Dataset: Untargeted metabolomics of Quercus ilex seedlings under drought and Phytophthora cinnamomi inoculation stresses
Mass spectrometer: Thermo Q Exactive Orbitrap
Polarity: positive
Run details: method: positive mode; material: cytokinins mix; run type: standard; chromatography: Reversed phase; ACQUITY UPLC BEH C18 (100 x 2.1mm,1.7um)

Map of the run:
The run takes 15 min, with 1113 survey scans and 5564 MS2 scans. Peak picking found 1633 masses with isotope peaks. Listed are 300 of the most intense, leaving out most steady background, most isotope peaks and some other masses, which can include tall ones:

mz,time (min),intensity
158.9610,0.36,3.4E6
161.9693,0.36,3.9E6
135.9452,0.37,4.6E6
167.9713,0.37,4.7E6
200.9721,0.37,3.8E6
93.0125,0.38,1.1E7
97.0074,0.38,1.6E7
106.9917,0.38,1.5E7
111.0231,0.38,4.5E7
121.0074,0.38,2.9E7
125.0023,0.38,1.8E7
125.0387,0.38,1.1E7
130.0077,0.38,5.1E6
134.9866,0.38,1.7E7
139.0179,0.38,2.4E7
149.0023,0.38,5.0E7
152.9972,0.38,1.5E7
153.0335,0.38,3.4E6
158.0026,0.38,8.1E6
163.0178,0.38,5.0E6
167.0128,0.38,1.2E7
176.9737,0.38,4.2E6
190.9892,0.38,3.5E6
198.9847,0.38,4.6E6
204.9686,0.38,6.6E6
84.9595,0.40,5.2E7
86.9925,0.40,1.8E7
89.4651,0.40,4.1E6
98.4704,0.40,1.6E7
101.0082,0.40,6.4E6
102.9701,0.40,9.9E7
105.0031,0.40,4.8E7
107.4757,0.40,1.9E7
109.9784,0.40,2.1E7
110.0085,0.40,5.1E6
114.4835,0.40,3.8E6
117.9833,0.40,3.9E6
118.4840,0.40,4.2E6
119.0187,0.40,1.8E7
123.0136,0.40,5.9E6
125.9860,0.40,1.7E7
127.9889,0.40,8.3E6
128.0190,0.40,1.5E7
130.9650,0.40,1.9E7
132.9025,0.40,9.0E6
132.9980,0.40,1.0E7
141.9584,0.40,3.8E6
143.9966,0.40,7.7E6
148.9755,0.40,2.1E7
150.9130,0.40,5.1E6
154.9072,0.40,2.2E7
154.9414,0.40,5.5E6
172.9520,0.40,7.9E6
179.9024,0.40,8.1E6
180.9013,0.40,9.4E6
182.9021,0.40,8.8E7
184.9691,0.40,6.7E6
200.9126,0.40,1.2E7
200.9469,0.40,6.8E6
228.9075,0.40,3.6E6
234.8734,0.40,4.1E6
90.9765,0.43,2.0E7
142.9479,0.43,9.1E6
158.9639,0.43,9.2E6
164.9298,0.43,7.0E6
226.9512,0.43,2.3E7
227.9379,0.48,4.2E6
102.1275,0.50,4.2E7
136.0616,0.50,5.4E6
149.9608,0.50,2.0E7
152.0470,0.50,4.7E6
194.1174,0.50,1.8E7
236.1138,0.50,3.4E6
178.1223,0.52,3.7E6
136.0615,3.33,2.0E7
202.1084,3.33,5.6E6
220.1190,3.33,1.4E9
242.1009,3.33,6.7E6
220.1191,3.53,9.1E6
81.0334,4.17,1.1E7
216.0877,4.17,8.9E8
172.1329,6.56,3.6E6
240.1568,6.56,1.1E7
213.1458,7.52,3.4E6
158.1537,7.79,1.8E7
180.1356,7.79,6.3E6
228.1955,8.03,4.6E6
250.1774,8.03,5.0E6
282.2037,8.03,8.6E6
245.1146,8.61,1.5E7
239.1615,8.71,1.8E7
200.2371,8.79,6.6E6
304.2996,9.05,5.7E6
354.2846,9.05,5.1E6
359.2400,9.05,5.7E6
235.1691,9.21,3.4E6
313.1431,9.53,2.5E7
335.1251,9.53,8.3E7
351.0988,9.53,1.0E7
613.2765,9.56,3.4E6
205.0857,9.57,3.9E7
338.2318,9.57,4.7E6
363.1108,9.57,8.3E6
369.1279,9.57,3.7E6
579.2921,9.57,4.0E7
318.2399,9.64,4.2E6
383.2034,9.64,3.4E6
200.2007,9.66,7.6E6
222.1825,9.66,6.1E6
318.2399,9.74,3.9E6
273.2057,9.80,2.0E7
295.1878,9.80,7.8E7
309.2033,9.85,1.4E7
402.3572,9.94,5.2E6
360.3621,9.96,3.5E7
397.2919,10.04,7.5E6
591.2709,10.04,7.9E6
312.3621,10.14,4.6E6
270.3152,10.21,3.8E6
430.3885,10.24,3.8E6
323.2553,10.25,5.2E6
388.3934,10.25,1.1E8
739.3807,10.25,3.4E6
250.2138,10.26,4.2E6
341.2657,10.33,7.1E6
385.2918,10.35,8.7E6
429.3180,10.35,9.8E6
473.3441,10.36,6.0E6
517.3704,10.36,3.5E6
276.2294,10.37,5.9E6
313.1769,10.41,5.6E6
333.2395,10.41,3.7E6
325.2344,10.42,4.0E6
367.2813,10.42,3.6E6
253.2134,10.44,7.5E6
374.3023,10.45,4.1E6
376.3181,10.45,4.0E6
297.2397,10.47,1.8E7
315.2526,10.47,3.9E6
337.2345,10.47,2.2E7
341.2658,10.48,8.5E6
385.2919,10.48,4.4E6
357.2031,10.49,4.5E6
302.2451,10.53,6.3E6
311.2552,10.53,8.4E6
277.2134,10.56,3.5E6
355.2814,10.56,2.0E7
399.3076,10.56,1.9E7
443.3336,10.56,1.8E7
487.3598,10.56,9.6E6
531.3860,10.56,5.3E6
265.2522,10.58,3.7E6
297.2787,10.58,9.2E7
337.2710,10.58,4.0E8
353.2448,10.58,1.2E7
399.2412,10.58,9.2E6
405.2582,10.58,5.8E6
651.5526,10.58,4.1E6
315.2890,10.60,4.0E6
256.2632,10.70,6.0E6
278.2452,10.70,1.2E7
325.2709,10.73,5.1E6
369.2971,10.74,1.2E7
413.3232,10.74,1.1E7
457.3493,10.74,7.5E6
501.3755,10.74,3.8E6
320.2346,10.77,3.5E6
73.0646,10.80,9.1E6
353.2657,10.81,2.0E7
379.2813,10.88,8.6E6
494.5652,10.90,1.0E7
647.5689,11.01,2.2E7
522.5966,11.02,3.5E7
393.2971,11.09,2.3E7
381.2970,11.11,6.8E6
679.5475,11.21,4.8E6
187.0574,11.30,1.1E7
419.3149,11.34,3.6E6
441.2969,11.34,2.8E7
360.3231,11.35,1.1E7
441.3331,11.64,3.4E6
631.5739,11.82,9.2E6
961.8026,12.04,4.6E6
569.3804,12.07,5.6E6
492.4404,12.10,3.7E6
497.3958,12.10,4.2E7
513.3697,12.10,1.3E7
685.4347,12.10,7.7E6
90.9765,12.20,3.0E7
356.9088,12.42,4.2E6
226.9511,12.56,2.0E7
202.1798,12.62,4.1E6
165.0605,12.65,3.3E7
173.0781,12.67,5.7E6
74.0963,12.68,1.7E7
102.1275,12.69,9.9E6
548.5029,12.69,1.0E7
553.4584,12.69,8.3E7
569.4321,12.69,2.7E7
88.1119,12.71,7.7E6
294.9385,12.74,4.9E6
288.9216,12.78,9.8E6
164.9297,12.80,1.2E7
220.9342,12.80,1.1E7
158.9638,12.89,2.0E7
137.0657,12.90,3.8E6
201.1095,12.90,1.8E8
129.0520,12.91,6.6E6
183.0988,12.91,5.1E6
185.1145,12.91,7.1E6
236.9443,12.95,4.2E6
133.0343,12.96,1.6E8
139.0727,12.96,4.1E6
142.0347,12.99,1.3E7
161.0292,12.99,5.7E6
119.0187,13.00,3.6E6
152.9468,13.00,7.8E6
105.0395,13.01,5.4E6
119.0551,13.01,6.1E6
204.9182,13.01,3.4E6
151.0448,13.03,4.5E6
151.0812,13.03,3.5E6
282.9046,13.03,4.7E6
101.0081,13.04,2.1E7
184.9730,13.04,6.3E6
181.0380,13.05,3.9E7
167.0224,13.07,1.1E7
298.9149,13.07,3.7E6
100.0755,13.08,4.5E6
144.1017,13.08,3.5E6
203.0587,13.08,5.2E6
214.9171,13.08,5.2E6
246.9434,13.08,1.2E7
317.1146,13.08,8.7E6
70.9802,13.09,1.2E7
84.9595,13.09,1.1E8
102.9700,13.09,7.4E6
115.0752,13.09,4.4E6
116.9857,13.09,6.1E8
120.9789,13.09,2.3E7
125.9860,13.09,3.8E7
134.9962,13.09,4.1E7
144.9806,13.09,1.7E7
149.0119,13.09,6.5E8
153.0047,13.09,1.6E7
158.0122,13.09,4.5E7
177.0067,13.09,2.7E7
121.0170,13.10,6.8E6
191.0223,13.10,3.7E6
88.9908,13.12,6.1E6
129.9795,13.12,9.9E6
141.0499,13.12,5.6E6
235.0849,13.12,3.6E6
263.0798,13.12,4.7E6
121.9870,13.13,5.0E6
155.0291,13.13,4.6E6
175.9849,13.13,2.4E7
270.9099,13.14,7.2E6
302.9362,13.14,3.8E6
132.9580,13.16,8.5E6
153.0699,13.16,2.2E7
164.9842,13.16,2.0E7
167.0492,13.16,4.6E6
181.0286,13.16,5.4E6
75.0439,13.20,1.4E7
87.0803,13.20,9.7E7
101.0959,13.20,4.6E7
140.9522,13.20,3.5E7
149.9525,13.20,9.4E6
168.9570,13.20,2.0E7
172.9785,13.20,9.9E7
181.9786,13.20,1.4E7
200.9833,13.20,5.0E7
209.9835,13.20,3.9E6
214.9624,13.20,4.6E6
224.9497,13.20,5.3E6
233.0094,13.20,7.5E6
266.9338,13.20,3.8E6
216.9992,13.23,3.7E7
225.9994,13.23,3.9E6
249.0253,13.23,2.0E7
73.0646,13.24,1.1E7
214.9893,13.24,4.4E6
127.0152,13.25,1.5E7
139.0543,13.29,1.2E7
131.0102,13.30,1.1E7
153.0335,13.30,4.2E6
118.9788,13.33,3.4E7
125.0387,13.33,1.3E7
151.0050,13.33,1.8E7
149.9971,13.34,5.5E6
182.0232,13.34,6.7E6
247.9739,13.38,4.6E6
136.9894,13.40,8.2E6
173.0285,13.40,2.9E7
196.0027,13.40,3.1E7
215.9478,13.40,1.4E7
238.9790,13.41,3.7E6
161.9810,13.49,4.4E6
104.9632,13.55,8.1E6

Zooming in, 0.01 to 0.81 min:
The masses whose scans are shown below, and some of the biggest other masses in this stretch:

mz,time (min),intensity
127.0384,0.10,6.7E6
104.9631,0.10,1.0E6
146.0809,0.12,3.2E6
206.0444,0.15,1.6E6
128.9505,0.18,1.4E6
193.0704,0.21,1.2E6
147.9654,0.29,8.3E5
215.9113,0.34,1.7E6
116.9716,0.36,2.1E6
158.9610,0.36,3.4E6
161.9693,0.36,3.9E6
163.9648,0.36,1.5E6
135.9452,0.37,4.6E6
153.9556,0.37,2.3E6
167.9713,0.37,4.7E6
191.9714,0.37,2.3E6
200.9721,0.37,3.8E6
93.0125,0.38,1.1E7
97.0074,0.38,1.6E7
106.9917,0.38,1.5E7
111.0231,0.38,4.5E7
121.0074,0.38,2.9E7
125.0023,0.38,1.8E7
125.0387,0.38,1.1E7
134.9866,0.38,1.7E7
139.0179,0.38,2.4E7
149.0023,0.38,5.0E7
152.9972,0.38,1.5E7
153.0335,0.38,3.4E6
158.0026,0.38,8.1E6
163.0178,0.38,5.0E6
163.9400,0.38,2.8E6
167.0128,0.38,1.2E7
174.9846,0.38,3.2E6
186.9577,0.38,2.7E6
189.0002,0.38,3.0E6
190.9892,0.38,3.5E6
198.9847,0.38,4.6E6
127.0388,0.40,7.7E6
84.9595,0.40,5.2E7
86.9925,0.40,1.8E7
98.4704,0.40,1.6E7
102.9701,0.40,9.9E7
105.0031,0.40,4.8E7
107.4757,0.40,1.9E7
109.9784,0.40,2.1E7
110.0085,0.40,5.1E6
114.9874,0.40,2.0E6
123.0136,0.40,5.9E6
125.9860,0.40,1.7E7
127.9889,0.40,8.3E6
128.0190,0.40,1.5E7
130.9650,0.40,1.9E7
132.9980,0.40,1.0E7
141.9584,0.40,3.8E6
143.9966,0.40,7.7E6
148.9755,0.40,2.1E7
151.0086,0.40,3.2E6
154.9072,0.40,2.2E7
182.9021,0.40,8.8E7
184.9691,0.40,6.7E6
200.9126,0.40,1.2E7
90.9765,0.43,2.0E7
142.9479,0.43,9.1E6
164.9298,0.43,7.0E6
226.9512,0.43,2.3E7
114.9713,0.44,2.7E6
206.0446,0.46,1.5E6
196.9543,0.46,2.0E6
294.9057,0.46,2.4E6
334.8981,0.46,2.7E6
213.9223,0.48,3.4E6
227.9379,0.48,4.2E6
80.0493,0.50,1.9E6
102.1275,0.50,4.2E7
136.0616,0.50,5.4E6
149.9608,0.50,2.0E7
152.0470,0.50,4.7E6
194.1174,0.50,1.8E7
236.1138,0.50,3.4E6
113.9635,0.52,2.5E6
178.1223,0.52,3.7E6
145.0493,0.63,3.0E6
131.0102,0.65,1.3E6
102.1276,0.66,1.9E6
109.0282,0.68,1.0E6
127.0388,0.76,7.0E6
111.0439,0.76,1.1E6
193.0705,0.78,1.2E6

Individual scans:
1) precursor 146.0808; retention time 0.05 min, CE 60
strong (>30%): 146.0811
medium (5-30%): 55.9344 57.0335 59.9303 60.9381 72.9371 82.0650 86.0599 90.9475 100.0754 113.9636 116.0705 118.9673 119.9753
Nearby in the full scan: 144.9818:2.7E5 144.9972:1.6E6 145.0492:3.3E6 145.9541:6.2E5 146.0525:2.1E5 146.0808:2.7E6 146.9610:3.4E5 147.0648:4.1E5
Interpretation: Ion C6H12NO3+, likely [M+H]+ of C6H11NO3; structure open.

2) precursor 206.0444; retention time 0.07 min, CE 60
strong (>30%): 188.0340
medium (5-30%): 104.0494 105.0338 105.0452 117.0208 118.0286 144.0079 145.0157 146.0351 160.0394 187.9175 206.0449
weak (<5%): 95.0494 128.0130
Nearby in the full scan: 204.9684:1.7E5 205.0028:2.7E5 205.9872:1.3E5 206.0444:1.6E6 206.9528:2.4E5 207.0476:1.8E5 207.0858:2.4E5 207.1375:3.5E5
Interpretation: Ion C10H8NO4+, likely [M+H]+ of C10H7NO4; structure open.
Peaks: 104.0494 C7H6N+ loss of C3H2O4; 105.0338 C7H5O+ loss of C3H3NO3; 118.0286 C7H4NO+ loss of C3H4O3; 160.0394 C9H6NO2+ loss of CH2O2; 188.0340 C10H6NO3+ loss of H2O; 206.0449 C10H8NO4+ precursor

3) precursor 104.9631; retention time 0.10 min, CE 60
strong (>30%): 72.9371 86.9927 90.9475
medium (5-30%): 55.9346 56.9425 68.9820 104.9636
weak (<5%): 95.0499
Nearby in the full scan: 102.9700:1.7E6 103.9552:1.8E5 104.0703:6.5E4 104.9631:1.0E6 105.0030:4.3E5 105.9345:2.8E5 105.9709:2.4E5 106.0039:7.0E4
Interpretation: Likely inorganic or metal-containing ion.

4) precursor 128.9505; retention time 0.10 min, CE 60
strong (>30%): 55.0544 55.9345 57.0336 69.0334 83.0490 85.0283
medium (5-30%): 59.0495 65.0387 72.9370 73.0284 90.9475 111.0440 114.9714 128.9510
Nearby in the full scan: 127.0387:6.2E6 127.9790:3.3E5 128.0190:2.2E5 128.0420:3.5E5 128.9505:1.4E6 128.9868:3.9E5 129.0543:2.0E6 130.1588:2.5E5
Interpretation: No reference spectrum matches. No confident formula. The spectrum may be mixed.

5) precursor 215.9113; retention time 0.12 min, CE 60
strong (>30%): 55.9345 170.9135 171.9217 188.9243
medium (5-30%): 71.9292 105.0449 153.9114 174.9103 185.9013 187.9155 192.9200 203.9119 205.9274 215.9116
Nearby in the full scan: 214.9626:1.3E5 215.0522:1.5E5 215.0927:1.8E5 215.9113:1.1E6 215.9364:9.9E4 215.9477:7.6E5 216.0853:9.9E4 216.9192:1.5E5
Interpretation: Likely inorganic or metal-containing ion.

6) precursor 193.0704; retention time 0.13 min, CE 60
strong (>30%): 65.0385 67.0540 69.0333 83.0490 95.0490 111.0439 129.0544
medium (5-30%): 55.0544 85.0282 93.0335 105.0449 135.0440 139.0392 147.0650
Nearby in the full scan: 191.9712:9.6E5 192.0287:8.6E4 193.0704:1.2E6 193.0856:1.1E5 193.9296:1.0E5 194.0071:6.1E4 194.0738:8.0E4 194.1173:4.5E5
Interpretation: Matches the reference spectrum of Quinic acid. Formula C7H12O6, ion [M+H]+, structure O=C(O)C1(O)CC(O)C(O)C(O)C1.
Peaks: 55.0544 C4H7+ loss of C3H6O6; 65.0385 C5H5+; 67.0540 C5H7+ loss of C2H6O6; 69.0333 C4H5O+ loss of C3H8O5; 83.0490 C5H7O+ loss of C2H6O5; 85.0282 C4H5O2+ loss of C3H8O4; 93.0335 C6H5O+; 95.0490 C6H7O+; 111.0439 C6H7O2+; 129.0544 C6H9O3+ loss of CH2O2 + H2O; 139.0392 C7H7O3+ loss of 3 H2O

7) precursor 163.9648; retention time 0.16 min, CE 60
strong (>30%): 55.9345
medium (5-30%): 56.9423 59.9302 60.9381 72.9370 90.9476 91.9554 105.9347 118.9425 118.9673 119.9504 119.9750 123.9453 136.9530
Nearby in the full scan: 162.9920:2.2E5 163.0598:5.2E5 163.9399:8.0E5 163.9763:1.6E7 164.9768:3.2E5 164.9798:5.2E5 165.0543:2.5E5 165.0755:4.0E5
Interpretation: Likely inorganic or metal-containing ion. The spectrum may be mixed.

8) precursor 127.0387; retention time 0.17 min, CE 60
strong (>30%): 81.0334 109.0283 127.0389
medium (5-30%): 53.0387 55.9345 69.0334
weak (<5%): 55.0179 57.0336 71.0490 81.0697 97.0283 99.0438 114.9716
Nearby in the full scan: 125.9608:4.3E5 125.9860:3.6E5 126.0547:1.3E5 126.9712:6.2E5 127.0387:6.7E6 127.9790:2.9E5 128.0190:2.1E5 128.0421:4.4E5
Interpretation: Composition C6H7O3+; not identified further. Likely class: Organooxygen compounds.
Peaks: 53.0387 C4H5+ loss of C2H2O3; 69.0334 C4H5O+ loss of C2H2O2; 81.0334 C5H5O+ loss of CH2O2; 99.0438 C5H7O2+ loss of CO; 109.0283 C6H5O2+ loss of H2O; 127.0389 C6H7O3+ precursor

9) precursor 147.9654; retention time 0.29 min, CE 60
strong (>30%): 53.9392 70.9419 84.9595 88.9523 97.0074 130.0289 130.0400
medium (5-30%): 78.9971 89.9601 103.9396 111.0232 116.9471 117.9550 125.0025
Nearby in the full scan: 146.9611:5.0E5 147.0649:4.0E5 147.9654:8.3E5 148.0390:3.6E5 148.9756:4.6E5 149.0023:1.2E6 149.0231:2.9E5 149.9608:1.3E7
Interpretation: Likely inorganic or metal-containing ion.

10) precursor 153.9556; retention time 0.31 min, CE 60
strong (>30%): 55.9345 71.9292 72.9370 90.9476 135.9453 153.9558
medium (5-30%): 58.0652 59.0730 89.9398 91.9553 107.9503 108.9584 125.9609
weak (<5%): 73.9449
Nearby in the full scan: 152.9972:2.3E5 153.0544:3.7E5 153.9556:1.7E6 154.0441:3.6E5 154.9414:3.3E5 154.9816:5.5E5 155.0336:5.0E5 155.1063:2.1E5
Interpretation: Likely inorganic or metal-containing ion.

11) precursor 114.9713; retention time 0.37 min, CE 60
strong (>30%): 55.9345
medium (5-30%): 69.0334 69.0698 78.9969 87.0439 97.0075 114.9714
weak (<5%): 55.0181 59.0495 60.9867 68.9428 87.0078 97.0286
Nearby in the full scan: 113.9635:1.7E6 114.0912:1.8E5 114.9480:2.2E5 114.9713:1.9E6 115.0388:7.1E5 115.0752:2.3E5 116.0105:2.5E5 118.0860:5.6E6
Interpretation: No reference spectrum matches. No confident formula.

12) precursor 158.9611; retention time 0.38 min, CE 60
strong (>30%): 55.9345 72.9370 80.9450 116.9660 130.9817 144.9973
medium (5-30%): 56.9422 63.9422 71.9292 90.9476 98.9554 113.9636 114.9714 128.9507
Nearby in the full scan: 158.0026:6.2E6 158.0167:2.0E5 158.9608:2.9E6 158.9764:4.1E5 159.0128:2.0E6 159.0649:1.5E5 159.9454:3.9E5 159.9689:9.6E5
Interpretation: Likely inorganic or metal-containing ion. The spectrum may be mixed.

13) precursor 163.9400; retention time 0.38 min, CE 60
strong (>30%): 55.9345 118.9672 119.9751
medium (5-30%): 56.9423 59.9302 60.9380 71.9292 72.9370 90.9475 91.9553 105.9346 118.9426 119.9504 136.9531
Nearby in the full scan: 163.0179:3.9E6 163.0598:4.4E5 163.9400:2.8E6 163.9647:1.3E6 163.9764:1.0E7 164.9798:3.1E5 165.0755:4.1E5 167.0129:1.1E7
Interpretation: Likely inorganic or metal-containing ion. The spectrum may be mixed.

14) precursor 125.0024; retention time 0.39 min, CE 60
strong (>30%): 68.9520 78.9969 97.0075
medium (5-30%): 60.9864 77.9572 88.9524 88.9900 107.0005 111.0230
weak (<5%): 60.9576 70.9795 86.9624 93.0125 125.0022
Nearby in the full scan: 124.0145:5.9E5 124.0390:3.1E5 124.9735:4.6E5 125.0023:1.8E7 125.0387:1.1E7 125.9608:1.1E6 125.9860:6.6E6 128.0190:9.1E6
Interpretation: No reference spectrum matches. No confident formula. Neutral losses: CO to 97.0075, CH2O2 to 78.9969, CH2O2 + H2O to 60.9864.

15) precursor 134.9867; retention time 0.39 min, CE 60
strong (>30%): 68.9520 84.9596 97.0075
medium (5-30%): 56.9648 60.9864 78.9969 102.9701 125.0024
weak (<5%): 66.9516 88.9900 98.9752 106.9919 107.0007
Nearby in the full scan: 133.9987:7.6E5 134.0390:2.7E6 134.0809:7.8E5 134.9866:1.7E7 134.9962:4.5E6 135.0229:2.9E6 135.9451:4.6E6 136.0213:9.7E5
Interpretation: Likely inorganic or metal-containing ion.

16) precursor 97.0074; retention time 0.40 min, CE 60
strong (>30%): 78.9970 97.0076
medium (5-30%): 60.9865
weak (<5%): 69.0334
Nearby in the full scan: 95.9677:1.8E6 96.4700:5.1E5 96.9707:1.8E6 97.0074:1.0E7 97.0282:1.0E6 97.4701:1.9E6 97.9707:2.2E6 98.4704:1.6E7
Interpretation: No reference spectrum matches. No confident formula. Neutral losses: H2O to 78.9970, 2 H2O to 60.9865.

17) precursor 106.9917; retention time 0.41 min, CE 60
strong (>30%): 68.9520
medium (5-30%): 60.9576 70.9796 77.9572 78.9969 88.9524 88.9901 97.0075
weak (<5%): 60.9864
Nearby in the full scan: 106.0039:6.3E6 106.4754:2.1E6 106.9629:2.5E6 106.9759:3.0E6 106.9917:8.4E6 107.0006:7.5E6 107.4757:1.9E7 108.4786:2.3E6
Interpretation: Likely inorganic or metal-containing ion. The spectrum may be mixed.

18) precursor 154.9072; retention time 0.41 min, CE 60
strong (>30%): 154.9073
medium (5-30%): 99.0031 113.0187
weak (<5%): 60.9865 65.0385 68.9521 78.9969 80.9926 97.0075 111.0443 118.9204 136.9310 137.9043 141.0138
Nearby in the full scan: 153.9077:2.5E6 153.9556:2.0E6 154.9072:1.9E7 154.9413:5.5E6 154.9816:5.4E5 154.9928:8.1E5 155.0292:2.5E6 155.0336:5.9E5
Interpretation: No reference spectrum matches. No confident formula.

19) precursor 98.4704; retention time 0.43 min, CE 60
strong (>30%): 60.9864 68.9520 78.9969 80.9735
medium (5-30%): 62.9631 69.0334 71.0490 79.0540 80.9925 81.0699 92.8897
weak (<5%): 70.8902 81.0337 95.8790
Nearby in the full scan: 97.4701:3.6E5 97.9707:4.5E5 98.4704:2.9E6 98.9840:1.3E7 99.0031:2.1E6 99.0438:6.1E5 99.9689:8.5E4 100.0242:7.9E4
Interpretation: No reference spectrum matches. No confident formula.

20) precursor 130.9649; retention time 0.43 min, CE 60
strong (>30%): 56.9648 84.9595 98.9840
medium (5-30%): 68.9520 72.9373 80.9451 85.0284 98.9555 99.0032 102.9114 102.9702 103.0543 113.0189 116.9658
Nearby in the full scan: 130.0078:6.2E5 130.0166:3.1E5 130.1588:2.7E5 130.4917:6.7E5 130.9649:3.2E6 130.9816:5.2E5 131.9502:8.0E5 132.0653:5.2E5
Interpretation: Likely inorganic or metal-containing ion.

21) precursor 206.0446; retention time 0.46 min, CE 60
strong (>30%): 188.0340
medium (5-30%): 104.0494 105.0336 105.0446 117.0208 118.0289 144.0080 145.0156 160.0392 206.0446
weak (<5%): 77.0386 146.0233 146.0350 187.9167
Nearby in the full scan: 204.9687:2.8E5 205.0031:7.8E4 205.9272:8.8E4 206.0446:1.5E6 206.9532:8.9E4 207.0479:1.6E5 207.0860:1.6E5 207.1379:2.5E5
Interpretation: Ion C10H8NO4+, likely [M+H]+ of C10H7NO4; structure open.
Peaks: 104.0494 C7H6N+ loss of C3H2O4; 105.0336 C7H5O+ loss of C3H3NO3; 118.0289 C7H4NO+ loss of C3H4O3; 160.0392 C9H6NO2+ loss of CH2O2; 188.0340 C10H6NO3+ loss of H2O; 206.0446 C10H8NO4+ precursor

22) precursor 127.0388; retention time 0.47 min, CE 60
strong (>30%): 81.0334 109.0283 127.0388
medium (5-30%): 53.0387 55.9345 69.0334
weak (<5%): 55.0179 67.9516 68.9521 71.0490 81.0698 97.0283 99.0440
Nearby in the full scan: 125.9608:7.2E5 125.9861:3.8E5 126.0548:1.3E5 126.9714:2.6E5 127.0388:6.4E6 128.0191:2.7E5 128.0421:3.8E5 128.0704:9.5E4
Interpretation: Composition C6H7O3+; not identified further.
Peaks: 53.0387 C4H5+ loss of C2H2O3; 55.0179 C3H3O+ loss of C3H4O2; 69.0334 C4H5O+ loss of C2H2O2; 81.0334 C5H5O+ loss of CH2O2; 99.0440 C5H7O2+ loss of CO; 109.0283 C6H5O2+ loss of H2O; 127.0388 C6H7O3+ precursor

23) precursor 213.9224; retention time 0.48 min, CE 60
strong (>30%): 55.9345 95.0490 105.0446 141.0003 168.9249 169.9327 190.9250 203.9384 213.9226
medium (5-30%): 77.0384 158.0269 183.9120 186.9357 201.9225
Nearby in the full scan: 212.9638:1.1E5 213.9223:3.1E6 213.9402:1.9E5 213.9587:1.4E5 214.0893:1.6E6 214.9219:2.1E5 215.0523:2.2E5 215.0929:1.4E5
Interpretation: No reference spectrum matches. No confident formula. Neutral losses: CH2O to 183.9120, CO2 to 169.9327.

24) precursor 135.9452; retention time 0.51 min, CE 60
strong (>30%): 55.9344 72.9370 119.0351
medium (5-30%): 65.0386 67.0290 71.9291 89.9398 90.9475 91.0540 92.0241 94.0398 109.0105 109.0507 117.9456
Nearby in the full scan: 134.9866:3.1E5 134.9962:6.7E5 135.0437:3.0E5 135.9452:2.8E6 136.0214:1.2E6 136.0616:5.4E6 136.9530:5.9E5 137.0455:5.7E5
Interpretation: Likely inorganic or metal-containing ion. This scan alone may not settle the call. The spectrum may be mixed.

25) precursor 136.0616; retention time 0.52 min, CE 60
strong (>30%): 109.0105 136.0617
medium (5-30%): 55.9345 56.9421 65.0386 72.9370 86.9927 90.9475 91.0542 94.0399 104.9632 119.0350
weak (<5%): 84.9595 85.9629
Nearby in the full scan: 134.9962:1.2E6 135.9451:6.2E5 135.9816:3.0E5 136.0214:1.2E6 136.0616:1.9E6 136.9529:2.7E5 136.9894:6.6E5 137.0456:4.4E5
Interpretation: Composition C5H6N5+; not identified further. This scan alone may not settle the call. The spectrum may be mixed.

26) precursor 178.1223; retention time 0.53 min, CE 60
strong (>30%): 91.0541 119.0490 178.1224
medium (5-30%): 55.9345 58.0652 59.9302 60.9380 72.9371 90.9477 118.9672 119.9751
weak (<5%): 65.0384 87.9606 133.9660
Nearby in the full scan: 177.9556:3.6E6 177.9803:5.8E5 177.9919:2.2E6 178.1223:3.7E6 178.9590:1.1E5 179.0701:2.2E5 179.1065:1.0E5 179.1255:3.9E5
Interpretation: Ion C11H16NO+, likely [M+H]+ of C11H15NO; structure open. The spectrum may be mixed.
Peaks: 58.0652 C3H8N+ loss of C8H8O; 65.0384 C5H5+ loss of C6H11NO; 91.0541 C7H7+ loss of C4H9NO; 119.0490 C8H7O+ loss of C3H9N; 178.1224 C11H16NO+ precursor

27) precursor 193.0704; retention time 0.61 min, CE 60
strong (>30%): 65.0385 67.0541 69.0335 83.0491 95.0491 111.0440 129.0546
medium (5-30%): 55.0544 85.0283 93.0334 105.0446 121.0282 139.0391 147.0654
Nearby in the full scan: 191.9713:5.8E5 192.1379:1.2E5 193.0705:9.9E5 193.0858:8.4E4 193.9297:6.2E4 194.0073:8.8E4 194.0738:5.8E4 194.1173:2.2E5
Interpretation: Putatively Quinic acid (C7H12O6, [M+H]+): O=C(O)C1(O)CC(O)C(O)C(O)C1.
Peaks: 55.0544 C4H7+ loss of C3H6O6; 65.0385 C5H5+; 67.0541 C5H7+ loss of C2H6O6; 69.0335 C4H5O+ loss of C3H8O5; 83.0491 C5H7O+ loss of C2H6O5; 85.0283 C4H5O2+ loss of C3H8O4; 93.0334 C6H5O+; 95.0491 C6H7O+; 111.0440 C6H7O2+; 121.0282 C7H5O2+; 129.0546 C6H9O3+ loss of CH2O2 + H2O; 139.0391 C7H7O3+ loss of 3 H2O; 147.0654 C6H11O4+ loss of CH2O2

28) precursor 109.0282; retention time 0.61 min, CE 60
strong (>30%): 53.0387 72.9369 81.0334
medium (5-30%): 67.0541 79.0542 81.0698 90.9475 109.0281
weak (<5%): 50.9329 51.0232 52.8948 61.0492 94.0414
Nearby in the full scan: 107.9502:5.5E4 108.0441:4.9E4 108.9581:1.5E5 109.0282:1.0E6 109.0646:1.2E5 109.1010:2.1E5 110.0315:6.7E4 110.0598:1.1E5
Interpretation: Composition C6H5O2+; not identified further.
Peaks: 53.0387 C4H5+ loss of C2O2; 81.0334 C5H5O+ loss of CO; 109.0281 C6H5O2+ precursor
Structure candidates, most likely first: 9% 5-Hydroxymethyl-2-furancarboxaldehyde, O=Cc1ccc(CO)o1 as [M+H-H2O]+; 4% pyrylium-3-carbaldehyde, O=Cc1ccc[o+]c1 as [M]+; 4% 1,4-benzoquinone, O=C1C=CC(=O)C=C1 as [M+H]+; 4% 4-oxohexa-2,5-dienoic acid, C=CC(=O)C=CC(=O)O as [M+H-H2O]+; 79% something else

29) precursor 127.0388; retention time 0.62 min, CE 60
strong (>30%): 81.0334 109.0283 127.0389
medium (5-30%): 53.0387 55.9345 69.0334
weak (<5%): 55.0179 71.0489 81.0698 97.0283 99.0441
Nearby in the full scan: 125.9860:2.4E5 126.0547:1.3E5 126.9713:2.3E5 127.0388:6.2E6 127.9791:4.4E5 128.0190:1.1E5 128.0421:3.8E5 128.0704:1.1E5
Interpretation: Composition C6H7O3+; not identified further. Likely class: Organooxygen compounds.
Peaks: 53.0387 C4H5+ loss of C2H2O3; 69.0334 C4H5O+ loss of C2H2O2; 81.0334 C5H5O+ loss of CH2O2; 99.0441 C5H7O2+ loss of CO; 109.0283 C6H5O2+ loss of H2O; 127.0389 C6H7O3+ precursor

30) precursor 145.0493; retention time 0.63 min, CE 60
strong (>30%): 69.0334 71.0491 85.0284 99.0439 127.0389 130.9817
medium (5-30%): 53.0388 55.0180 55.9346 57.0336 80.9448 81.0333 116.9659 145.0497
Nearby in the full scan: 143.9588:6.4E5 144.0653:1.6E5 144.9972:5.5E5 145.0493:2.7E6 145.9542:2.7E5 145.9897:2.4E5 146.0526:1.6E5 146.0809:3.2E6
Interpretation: Composition C6H9O4+; not identified further.
Peaks: 53.0388 C4H5+ loss of C2H4O4; 55.0180 C3H3O+ loss of C3H6O3; 57.0336 C3H5O+ loss of C3H4O3; 69.0334 C4H5O+ loss of C2H4O3; 71.0491 C4H7O+ loss of C2H2O3; 81.0333 C5H5O+ loss of CH2O2 + H2O; 85.0284 C4H5O2+ loss of C2H4O2; 99.0439 C5H7O2+ loss of CH2O2; 127.0389 C6H7O3+ loss of H2O; 145.0497 C6H9O4+ precursor

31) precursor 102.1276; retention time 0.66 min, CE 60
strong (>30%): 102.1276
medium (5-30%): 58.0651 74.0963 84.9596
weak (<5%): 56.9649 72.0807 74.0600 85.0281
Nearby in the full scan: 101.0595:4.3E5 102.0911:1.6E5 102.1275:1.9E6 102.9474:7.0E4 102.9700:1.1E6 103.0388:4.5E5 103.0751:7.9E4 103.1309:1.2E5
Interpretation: Ion C6H16N+, likely [M+H]+ of C6H15N; structure open.
Peaks: 58.0651 C3H8N+ loss of C3H8; 72.0807 C4H10N+ loss of C2H6; 74.0963 C4H12N+ loss of C2H4; 102.1276 C6H16N+ precursor
Structure candidates for C6H15N [M+H]+, most likely first: 43% Triethylamine, CCN(CC)CC; 57% something else

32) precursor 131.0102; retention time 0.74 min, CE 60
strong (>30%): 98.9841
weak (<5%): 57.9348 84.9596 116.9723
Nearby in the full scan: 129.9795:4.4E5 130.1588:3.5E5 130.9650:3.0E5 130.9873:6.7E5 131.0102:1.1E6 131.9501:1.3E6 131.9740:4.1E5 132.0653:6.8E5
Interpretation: Composition C6H4NaO2+; not identified further. This ion alone may not settle the call.

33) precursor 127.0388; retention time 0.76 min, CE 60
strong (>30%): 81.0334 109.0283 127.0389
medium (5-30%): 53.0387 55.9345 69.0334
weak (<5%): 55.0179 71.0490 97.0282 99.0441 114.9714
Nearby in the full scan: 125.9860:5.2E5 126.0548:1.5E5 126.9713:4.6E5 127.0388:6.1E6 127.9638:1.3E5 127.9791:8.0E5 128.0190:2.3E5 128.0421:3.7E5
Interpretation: Composition C6H7O3+; not identified further.
Peaks: 53.0387 C4H5+ loss of C2H2O3; 69.0334 C4H5O+ loss of C2H2O2; 81.0334 C5H5O+ loss of CH2O2; 109.0283 C6H5O2+ loss of H2O; 127.0389 C6H7O3+ precursor

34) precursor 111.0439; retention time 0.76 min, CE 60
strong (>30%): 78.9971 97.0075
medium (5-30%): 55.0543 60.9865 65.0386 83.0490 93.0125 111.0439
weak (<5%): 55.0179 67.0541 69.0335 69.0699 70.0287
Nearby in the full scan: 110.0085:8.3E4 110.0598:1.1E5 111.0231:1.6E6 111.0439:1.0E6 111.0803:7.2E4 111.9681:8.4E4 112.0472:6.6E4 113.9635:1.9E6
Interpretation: Composition C6H7O2+; not identified further. Possibly formed in the source. The spectrum may be mixed.

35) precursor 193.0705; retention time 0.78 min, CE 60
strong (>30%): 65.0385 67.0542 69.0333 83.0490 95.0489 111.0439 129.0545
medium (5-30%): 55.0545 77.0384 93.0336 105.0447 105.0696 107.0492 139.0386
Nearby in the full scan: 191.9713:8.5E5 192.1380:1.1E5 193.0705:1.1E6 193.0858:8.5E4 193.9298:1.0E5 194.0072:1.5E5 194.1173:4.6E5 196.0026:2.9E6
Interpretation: [M+H]+ of C7H12O6. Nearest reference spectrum Quinic acid, O=C(O)C1(O)CC(O)C(O)C(O)C1; the fit is partial, so an isomer is as likely.
Peaks: 55.0545 C4H7+ loss of C3H6O6; 65.0385 C5H5+; 67.0542 C5H7+ loss of C2H6O6; 69.0333 C4H5O+ loss of C3H8O5; 83.0490 C5H7O+ loss of C2H6O5; 93.0336 C6H5O+; 95.0489 C6H7O+; 111.0439 C6H7O2+; 129.0545 C6H9O3+ loss of CH2O2 + H2O; 139.0386 C7H7O3+ loss of 3 H2O

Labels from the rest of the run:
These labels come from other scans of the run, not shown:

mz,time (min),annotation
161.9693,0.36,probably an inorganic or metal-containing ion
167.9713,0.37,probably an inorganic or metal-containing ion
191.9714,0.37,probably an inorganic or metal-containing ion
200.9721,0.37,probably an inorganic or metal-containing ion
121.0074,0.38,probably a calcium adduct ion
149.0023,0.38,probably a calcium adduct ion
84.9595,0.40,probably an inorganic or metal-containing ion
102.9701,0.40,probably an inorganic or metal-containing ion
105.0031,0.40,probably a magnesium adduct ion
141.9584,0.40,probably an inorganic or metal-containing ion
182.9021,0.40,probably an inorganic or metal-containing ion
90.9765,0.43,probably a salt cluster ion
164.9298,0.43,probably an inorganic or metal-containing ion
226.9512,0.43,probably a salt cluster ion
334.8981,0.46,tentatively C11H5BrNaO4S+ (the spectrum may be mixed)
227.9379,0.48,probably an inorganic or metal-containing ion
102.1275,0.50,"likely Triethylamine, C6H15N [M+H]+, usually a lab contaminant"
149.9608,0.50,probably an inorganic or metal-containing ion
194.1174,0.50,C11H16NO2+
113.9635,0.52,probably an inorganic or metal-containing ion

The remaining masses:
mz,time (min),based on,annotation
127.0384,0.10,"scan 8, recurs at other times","C6H7O3+ (perhaps background, or a peak's tail)"
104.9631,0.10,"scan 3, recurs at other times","probably an inorganic or metal-containing ion (perhaps background, or a peak's tail)"
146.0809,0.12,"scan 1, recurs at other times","probably C6H11NO3 [M+H]+ (perhaps background, or a peak's tail)"
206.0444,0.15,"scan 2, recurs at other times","probably C10H7NO4 [M+H]+ (perhaps background, or a peak's tail)"
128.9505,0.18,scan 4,unknown
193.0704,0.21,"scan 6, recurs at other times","putatively Quinic acid, C7H12O6 [M+H]+ (perhaps background, or a peak's tail)"
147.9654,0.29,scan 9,probably an inorganic or metal-containing ion
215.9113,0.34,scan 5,probably an inorganic or metal-containing ion
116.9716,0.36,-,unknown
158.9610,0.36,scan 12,probably an inorganic or metal-containing ion
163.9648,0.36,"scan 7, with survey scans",probably an isotope peak of 161.9693
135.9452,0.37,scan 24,probably an inorganic or metal-containing ion
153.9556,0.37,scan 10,probably an inorganic or metal-containing ion
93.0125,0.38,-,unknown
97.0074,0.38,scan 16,unknown
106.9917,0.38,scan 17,probably an inorganic or metal-containing ion
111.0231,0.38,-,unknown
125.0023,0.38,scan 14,unknown
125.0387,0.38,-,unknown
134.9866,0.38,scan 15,probably an inorganic or metal-containing ion
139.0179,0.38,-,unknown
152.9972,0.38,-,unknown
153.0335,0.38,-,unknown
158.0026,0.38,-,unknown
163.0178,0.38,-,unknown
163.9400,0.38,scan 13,probably an inorganic or metal-containing ion
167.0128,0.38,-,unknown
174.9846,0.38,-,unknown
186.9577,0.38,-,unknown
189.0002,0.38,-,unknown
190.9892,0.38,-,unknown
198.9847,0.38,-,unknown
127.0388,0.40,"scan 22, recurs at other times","C6H7O3+ (perhaps background, or a peak's tail)"
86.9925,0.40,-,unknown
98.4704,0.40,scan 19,unknown
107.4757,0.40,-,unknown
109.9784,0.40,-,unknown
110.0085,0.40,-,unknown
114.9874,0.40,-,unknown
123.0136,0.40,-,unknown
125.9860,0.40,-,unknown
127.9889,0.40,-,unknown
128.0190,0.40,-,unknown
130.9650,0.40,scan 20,probably an inorganic or metal-containing ion
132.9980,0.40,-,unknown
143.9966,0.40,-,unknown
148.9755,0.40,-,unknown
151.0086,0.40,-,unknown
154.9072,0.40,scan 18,unknown
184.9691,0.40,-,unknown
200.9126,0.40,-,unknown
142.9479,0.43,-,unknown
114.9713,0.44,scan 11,unknown
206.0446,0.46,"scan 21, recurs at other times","probably C10H7NO4 [M+H]+ (perhaps background, or a peak's tail)"
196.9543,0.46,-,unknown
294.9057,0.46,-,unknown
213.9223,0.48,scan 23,unknown
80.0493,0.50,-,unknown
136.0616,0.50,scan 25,probably C5H6N5+ (the spectrum may be mixed)
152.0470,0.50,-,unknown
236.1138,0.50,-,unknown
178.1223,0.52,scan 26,probably C11H15NO [M+H]+ (the spectrum may be mixed)
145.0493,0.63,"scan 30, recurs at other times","C6H9O4+ (perhaps background, or a peak's tail)"
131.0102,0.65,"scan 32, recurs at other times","probably C6H4NaO2+ (perhaps background, or a peak's tail)"
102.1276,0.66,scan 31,probably C6H15N [M+H]+
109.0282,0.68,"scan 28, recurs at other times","C6H5O2+ (perhaps background, or a peak's tail)"
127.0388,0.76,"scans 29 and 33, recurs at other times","C6H7O3+ (perhaps background, or a peak's tail)"
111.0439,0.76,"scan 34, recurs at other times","probably C6H7O2+ (the spectrum may be mixed) (perhaps background, or a peak's tail)"
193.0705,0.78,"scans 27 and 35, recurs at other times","putatively Quinic acid, C7H12O6 [M+H]+ (perhaps background, or a peak's tail)"